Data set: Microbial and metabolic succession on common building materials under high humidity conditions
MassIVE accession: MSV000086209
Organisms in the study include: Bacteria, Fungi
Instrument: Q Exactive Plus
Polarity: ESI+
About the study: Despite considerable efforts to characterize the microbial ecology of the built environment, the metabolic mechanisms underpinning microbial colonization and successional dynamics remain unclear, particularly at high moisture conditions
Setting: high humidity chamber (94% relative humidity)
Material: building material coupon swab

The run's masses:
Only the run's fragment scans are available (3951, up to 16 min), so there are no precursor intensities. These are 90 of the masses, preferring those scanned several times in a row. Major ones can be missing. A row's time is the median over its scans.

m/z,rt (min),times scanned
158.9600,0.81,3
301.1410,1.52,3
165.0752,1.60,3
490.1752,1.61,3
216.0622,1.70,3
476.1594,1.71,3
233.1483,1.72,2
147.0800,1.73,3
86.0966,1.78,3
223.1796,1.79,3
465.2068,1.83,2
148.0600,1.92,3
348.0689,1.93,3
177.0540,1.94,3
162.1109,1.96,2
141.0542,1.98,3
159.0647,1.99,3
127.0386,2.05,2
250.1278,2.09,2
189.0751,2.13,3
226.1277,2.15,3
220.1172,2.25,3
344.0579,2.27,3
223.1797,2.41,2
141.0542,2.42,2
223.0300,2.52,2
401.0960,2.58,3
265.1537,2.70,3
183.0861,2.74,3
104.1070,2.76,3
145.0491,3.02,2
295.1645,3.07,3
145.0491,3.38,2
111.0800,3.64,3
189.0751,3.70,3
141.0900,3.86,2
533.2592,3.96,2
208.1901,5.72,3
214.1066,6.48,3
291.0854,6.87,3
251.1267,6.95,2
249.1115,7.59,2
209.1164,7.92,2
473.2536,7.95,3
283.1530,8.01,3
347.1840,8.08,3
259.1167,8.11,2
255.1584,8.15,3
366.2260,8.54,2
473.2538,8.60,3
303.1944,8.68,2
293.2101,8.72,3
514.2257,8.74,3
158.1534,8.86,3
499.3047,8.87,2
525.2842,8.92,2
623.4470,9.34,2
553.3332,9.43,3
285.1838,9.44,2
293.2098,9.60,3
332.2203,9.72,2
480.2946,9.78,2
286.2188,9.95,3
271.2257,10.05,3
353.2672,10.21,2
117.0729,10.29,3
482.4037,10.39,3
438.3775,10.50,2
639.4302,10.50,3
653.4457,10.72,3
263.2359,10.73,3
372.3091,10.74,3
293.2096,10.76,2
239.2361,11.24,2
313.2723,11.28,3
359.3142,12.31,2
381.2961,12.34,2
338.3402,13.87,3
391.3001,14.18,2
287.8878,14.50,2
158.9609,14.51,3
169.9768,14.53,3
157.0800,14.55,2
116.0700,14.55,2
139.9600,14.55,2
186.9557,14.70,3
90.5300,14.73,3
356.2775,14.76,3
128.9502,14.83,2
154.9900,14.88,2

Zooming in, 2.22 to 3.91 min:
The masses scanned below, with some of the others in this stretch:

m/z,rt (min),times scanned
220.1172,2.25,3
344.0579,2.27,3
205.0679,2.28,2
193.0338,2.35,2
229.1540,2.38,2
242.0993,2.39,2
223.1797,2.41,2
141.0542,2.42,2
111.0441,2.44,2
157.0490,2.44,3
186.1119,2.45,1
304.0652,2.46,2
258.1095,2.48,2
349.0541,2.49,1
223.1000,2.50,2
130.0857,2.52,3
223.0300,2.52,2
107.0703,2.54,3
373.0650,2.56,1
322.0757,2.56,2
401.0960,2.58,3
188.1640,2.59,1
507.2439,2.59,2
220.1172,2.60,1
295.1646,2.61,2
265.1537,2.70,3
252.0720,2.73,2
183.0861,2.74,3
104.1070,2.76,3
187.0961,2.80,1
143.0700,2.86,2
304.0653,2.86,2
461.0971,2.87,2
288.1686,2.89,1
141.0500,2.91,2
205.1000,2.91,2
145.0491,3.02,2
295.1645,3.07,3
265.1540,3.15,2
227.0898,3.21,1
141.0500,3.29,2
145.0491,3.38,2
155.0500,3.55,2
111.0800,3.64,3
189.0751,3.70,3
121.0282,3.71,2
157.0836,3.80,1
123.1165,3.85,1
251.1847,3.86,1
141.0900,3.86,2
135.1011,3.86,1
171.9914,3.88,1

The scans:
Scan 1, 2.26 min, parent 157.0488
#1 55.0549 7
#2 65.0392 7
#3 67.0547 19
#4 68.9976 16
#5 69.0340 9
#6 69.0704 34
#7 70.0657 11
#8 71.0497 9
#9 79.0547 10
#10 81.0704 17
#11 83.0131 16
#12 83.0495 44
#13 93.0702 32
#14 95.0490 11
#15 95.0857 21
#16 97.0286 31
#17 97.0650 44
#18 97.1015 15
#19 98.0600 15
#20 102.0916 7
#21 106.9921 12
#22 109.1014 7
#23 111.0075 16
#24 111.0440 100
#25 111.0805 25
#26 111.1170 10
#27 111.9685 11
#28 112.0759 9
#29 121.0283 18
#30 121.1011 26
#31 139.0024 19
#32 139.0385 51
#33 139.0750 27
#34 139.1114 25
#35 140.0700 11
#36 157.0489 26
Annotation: Level 4: C7H9O4+.
Assigned peaks: m/z 157.0489 precursor; m/z 139.0385 C7H7O3+; m/z 121.0283 C7H5O2+; m/z 111.0440 C6H7O2+; m/z 111.0075 C5H3O3+; m/z 97.0286 C5H5O2+; m/z 95.0490 C6H7O+; m/z 83.0495 C5H7O+; m/z 83.0131 C4H3O2+; m/z 79.0547 C6H7+; m/z 71.0497 C4H7O+; m/z 69.0704 C5H9+; m/z 69.0340 C4H5O+; m/z 68.9976 C3HO2+; m/z 67.0547 C5H7+; m/z 65.0392 C5H5+; m/z 55.0549 C4H7+

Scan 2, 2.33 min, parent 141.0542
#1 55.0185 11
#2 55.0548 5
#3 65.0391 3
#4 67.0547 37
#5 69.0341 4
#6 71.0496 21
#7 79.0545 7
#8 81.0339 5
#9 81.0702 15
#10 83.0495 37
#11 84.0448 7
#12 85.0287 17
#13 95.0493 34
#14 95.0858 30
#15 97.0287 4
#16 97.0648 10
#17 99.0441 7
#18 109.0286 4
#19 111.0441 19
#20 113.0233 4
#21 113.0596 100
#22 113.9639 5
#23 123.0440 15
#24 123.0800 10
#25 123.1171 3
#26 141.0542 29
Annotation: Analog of 4-Hydroxy-2,5-Dimethylfuran-3(2h)-One (CC1=C(O)C(=O)C(C)O1); mass difference +12.0000, +C. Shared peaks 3, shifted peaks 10. Formula C7H8O3, [M+H]+. Treat the relationship as a lead only.
Assigned peaks: m/z 141.0542 precursor; m/z 123.0440 C7H7O2+; m/z 113.0596 C6H9O2+; m/z 111.0441 C6H7O2+; m/z 99.0441 C5H7O2+; m/z 95.0493 C6H7O+; m/z 83.0495 C5H7O+; m/z 71.0496 C4H7O+; m/z 69.0341 C4H5O+; m/z 67.0547 C5H7+; m/z 55.0548 C4H7+; m/z 55.0185 C3H3O+

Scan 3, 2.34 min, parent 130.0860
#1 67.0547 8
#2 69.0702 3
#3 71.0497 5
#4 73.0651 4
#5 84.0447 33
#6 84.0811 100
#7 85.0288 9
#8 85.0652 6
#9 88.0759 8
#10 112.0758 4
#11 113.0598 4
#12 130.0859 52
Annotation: Tentatively Pipecolic acid, O=C(O)C1CCCCN1 (C6H11NO2, [M+H]+). Likely class: Carboxylic acids and derivatives.
Candidates for C6H11NO2 [M+H]+, with the chance of each: Pipecolic acid, O=C(O)C1CCCCN1 67%; other 33%
Assigned peaks: m/z 130.0859 precursor; m/z 113.0598 C6H9O2+; m/z 112.0758 C6H10NO+; m/z 88.0759 C4H10NO+; m/z 85.0652 C5H9O+; m/z 85.0288 C4H5O2+; m/z 84.0811 C5H10N+; m/z 84.0447 C4H6NO+; m/z 71.0497 C4H7O+; m/z 67.0547 C5H7+

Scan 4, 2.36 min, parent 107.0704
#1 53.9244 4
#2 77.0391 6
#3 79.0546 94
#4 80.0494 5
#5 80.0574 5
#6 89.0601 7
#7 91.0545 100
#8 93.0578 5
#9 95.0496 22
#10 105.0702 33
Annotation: Composition C4H11O3+; not identified further. This scan alone may not settle the call. Some main peaks are unassigned, so the spectrum may be mixed.

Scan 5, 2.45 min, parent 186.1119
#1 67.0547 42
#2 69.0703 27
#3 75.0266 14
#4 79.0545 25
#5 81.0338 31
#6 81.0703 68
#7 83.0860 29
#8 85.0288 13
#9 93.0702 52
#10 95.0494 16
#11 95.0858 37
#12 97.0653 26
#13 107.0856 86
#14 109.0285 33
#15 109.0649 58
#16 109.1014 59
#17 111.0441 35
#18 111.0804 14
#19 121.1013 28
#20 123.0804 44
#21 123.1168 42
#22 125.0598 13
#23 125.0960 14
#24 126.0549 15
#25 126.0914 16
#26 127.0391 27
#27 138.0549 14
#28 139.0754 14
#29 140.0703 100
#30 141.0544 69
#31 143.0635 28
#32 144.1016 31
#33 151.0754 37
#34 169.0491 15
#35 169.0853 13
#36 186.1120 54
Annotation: Composition C9H16NO3+; not identified further.
Assigned peaks: m/z 186.1120 precursor; m/z 169.0853 C9H13O3+; m/z 151.0754 C9H11O2+; m/z 144.1016 C7H14NO2+; m/z 141.0544 C7H9O3+; m/z 140.0703 C7H10NO2+; m/z 139.0754 C8H11O2+; m/z 138.0549 C7H8NO2+; m/z 127.0391 C6H7O3+; m/z 126.0914 C7H12NO+; m/z 126.0549 C6H8NO2+; m/z 125.0960 C8H13O+; m/z 125.0598 C7H9O2+; m/z 123.0804 C8H11O+; m/z 111.0804 C7H11O+; m/z 111.0441 C6H7O2+; m/z 109.1014 C8H13+; m/z 109.0649 C7H9O+; m/z 109.0285 C6H5O2+; m/z 107.0856 C8H11+; m/z 97.0653 C6H9O+; m/z 95.0858 C7H11+; m/z 95.0494 C6H7O+; m/z 93.0702 C7H9+; m/z 85.0288 C4H5O2+; m/z 83.0860 C6H11+; m/z 81.0703 C6H9+; m/z 81.0338 C5H5O+; m/z 79.0545 C6H7+; m/z 69.0703 C5H9+; m/z 67.0547 C5H7+

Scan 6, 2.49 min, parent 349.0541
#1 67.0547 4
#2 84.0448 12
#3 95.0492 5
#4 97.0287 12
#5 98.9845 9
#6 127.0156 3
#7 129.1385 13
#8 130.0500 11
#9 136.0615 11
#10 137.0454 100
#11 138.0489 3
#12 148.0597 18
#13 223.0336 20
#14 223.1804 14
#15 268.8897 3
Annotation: Likely formula C10H13N4O8P ([M+H]+, ion C10H14N4O8P+). Likely class: Purine nucleotides.
Candidates for C10H13N4O8P [M+H]+, with the chance of each: Inosine-5'-monophosphate, O=c1nc[nH]c2c1ncn2C1OC(COP(=O)(O)O)C(O)C1O 17%; O=P(O)(O)OCC1OC(Oc2ncnc3nc[nH]c23)C(O)C1O 3%; other 80%
Assigned peaks: m/z 148.0597 C5H10NO4+; m/z 137.0454 C5H5N4O+; m/z 130.0500 C5H8NO3+; m/z 97.0287 C5H5O2+; m/z 95.0492 C6H7O+; m/z 84.0448 C4H6NO+; m/z 67.0547 C5H7+

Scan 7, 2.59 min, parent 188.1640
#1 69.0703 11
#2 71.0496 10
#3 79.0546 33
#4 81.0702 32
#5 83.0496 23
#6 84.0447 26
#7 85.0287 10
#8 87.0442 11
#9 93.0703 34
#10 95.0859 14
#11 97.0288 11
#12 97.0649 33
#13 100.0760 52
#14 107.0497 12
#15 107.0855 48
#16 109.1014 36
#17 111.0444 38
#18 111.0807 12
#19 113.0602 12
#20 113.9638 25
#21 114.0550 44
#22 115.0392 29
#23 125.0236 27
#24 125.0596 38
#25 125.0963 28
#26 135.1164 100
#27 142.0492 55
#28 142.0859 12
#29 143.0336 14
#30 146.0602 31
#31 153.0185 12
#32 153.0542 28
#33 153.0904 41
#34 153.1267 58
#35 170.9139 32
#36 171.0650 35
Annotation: Composition C10H22NO2+; not identified further.
Assigned peaks: m/z 153.1267 C10H17O+; m/z 135.1164 C10H15+; m/z 125.0963 C8H13O+; m/z 111.0807 C7H11O+; m/z 109.1014 C8H13+; m/z 107.0855 C8H11+; m/z 97.0649 C6H9O+; m/z 95.0859 C7H11+; m/z 93.0703 C7H9+; m/z 87.0442 C4H7O2+; m/z 85.0287 C4H5O2+; m/z 83.0496 C5H7O+; m/z 81.0702 C6H9+; m/z 79.0546 C6H7+; m/z 71.0496 C4H7O+; m/z 69.0703 C5H9+

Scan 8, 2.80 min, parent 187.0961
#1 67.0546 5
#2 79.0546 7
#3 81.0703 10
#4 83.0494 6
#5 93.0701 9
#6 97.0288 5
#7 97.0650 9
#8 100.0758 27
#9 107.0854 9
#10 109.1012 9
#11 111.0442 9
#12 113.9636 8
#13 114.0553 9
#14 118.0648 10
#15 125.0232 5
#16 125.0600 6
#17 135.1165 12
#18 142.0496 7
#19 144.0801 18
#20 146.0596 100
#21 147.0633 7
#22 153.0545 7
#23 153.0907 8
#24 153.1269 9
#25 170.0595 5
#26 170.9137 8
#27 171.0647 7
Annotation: Composition C9H15O4+; not identified further. Another ion of the same compound would help confirm this. Some main peaks are unassigned, so the spectrum may be mixed.

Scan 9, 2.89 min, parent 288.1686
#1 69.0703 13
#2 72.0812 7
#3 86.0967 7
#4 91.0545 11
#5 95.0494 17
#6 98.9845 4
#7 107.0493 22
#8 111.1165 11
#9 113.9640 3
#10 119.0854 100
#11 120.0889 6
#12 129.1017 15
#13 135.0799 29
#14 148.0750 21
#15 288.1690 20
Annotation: Low-mass fragments fit 119.0854 C9H11+, 111.1165 C8H15+, 107.0493 C7H7O+, 95.0494 C6H7O+, 91.0545 C7H7+, 86.0967 C5H12N+, 72.0812 C4H10N+, 69.0703 C5H9+. Formula: undetermined. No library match.

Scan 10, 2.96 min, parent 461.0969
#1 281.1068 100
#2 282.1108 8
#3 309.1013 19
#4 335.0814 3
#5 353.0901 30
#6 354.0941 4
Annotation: Formula candidates: C16H21N4O10S+, score 0.13. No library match.

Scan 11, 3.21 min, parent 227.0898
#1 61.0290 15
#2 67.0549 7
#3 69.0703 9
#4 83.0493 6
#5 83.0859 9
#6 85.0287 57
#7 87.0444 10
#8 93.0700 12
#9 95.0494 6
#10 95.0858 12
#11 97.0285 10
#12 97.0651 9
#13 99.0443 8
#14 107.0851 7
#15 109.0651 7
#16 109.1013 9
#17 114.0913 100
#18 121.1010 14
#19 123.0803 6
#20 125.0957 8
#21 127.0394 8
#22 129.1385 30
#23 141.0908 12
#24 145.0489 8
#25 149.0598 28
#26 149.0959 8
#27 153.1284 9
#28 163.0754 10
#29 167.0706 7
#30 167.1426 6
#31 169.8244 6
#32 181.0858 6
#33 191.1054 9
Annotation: Precursor loses C3H2O3 to 141.0908. Low-mass fragments fit 167.0706 C9H11O3+, 149.0959 C10H13O+, 141.0908 C8H13O2+, 125.0957 C8H13O+, 123.0803 C8H11O+, 121.1010 C9H13+, 109.1013 C8H13+, 109.0651 C7H9O+, 107.0851 C8H11+, 99.0443 C5H7O2+, 97.0651 C6H9O+, 97.0285 C5H5O2+, 95.0858 C7H11+, 95.0494 C6H7O+, 93.0700 C7H9+, 87.0444 C4H7O2+, 85.0287 C4H5O2+, 83.0859 C6H11+, 83.0493 C5H7O+, 69.0703 C5H9+, 61.0290 C2H5O2+. Formula: undetermined. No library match.

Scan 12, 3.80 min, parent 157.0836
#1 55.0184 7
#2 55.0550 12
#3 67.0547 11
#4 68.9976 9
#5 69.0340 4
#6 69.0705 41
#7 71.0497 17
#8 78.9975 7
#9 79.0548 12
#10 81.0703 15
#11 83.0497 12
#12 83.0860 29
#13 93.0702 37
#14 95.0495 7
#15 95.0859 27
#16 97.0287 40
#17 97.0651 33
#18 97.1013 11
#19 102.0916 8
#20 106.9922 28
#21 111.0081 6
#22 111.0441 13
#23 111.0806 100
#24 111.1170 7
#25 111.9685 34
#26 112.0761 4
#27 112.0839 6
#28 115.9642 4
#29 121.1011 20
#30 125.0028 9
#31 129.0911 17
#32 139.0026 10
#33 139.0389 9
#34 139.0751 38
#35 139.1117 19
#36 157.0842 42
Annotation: Best ion formula, uncertain: C6H14NaO3+. This scan alone may not settle the call.

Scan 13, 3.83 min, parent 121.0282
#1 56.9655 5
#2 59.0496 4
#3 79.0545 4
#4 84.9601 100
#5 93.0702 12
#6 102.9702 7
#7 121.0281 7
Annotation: Best ion formula, uncertain: C7H5O2+. This scan alone may not settle the call. Some main peaks are unassigned, so the spectrum may be mixed.

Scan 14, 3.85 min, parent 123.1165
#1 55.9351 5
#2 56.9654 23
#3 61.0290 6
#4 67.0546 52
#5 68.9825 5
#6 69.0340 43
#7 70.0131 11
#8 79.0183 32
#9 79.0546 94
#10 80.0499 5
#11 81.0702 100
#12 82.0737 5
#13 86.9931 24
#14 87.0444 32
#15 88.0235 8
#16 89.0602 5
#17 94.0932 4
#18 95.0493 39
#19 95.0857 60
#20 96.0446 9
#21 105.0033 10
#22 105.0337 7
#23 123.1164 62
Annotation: Best ion formula, uncertain: C9H15+.
Assigned peaks: m/z 123.1164 precursor; m/z 95.0857 C7H11+; m/z 81.0702 C6H9+; m/z 79.0546 C6H7+; m/z 67.0546 C5H7+

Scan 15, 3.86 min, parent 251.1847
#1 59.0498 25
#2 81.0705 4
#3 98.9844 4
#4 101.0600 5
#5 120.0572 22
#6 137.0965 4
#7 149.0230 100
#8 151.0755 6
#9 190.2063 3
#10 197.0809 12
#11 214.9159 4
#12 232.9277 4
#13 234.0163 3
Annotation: Formula: undetermined. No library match.

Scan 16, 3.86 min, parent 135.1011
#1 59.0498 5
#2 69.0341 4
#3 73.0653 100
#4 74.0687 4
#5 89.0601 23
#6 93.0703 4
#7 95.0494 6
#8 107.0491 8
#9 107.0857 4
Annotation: [M+H]+ of C6H14O3, probably 2-(2-Ethoxyethoxy)ethanol, CCOCCOCCO. Likely class: Organooxygen compounds.
Candidates for C6H14O3 [M+H]+, with the chance of each: 2-(2-Ethoxyethoxy)ethanol, CCOCCOCCO 79%; other 21%
Assigned peaks: m/z 89.0601 C4H9O2+; m/z 73.0653 C4H9O+ (piece *CCOCC); m/z 69.0341 C4H5O+; m/z 59.0498 C3H7O+

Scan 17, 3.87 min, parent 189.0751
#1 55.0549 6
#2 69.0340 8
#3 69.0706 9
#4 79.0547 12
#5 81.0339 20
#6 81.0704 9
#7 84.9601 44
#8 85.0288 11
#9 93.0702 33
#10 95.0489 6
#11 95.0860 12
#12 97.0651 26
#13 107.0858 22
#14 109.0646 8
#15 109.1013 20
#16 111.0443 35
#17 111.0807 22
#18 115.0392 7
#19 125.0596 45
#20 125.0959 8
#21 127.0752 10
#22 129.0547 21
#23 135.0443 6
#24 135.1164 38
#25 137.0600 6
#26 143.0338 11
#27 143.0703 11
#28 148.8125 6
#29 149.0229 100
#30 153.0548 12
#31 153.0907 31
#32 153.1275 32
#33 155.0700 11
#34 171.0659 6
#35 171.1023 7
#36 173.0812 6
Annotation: Best ion formula, uncertain: C8H13O5+.

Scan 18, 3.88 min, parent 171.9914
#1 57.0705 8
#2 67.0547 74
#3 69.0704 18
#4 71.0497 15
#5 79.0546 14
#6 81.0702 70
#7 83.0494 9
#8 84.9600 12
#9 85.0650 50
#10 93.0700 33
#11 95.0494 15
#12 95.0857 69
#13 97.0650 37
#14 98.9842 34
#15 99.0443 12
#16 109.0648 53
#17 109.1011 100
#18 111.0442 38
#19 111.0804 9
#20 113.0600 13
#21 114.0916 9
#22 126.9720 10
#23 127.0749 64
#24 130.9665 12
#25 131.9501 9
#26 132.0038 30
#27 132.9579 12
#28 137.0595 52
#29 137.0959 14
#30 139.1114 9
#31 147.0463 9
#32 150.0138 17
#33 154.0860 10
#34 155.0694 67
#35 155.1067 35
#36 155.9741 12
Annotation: Formula: undetermined. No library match.

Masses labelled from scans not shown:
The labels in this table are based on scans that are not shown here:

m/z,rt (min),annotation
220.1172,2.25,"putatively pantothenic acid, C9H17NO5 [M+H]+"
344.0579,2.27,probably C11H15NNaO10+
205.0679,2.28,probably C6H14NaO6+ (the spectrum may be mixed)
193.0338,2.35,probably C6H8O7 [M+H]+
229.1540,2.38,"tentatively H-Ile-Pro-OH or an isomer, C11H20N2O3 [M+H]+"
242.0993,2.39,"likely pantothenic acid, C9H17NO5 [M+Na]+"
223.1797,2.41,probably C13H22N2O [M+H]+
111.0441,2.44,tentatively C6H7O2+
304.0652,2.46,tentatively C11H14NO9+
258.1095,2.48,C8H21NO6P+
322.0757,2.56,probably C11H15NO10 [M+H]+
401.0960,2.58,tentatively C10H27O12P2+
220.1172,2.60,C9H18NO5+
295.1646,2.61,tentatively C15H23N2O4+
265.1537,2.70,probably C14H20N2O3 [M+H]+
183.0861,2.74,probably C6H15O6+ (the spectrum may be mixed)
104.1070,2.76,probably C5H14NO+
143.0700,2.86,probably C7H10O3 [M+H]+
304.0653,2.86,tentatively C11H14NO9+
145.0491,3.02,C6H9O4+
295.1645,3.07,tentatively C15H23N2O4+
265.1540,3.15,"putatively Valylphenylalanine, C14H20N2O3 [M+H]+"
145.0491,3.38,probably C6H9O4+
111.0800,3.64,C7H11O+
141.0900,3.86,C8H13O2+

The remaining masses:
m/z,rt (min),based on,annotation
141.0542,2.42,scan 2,probably C7H8O3 [M+H]+
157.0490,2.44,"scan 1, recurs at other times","C7H9O4+ (perhaps background, or a peak's tail)"
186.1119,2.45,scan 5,C9H16NO3+
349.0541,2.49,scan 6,probably C10H13N4O8P [M+H]+
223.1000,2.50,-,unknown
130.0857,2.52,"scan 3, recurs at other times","tentatively Pipecolic acid, C6H11NO2 [M+H]+ (perhaps background, or a peak's tail)"
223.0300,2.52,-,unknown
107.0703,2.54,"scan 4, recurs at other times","probably C4H11O3+ (the spectrum may be mixed) (perhaps background, or a peak's tail)"
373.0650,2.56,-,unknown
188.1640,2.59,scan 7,C10H22NO2+
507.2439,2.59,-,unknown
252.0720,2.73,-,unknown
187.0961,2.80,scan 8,probably C9H15O4+ (the spectrum may be mixed)
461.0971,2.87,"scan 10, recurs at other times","unknown (perhaps background, or a peak's tail)"
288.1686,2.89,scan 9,unknown
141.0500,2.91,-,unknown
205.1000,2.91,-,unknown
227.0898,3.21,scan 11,unknown
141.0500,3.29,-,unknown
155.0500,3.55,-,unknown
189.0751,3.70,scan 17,tentatively C8H13O5+
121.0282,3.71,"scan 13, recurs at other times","tentatively C7H5O2+ (the spectrum may be mixed) (perhaps background, or a peak's tail)"
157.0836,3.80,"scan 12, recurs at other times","tentatively C6H14NaO3+ (perhaps background, or a peak's tail)"
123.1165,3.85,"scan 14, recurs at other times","tentatively C9H15+ (perhaps background, or a peak's tail)"
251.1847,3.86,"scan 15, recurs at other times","unknown (perhaps background, or a peak's tail)"
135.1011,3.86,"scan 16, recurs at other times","likely 2-(2-Ethoxyethoxy)ethanol, C6H14O3 [M+H]+, usually a lab contaminant (perhaps background, or a peak's tail)"
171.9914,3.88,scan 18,unknown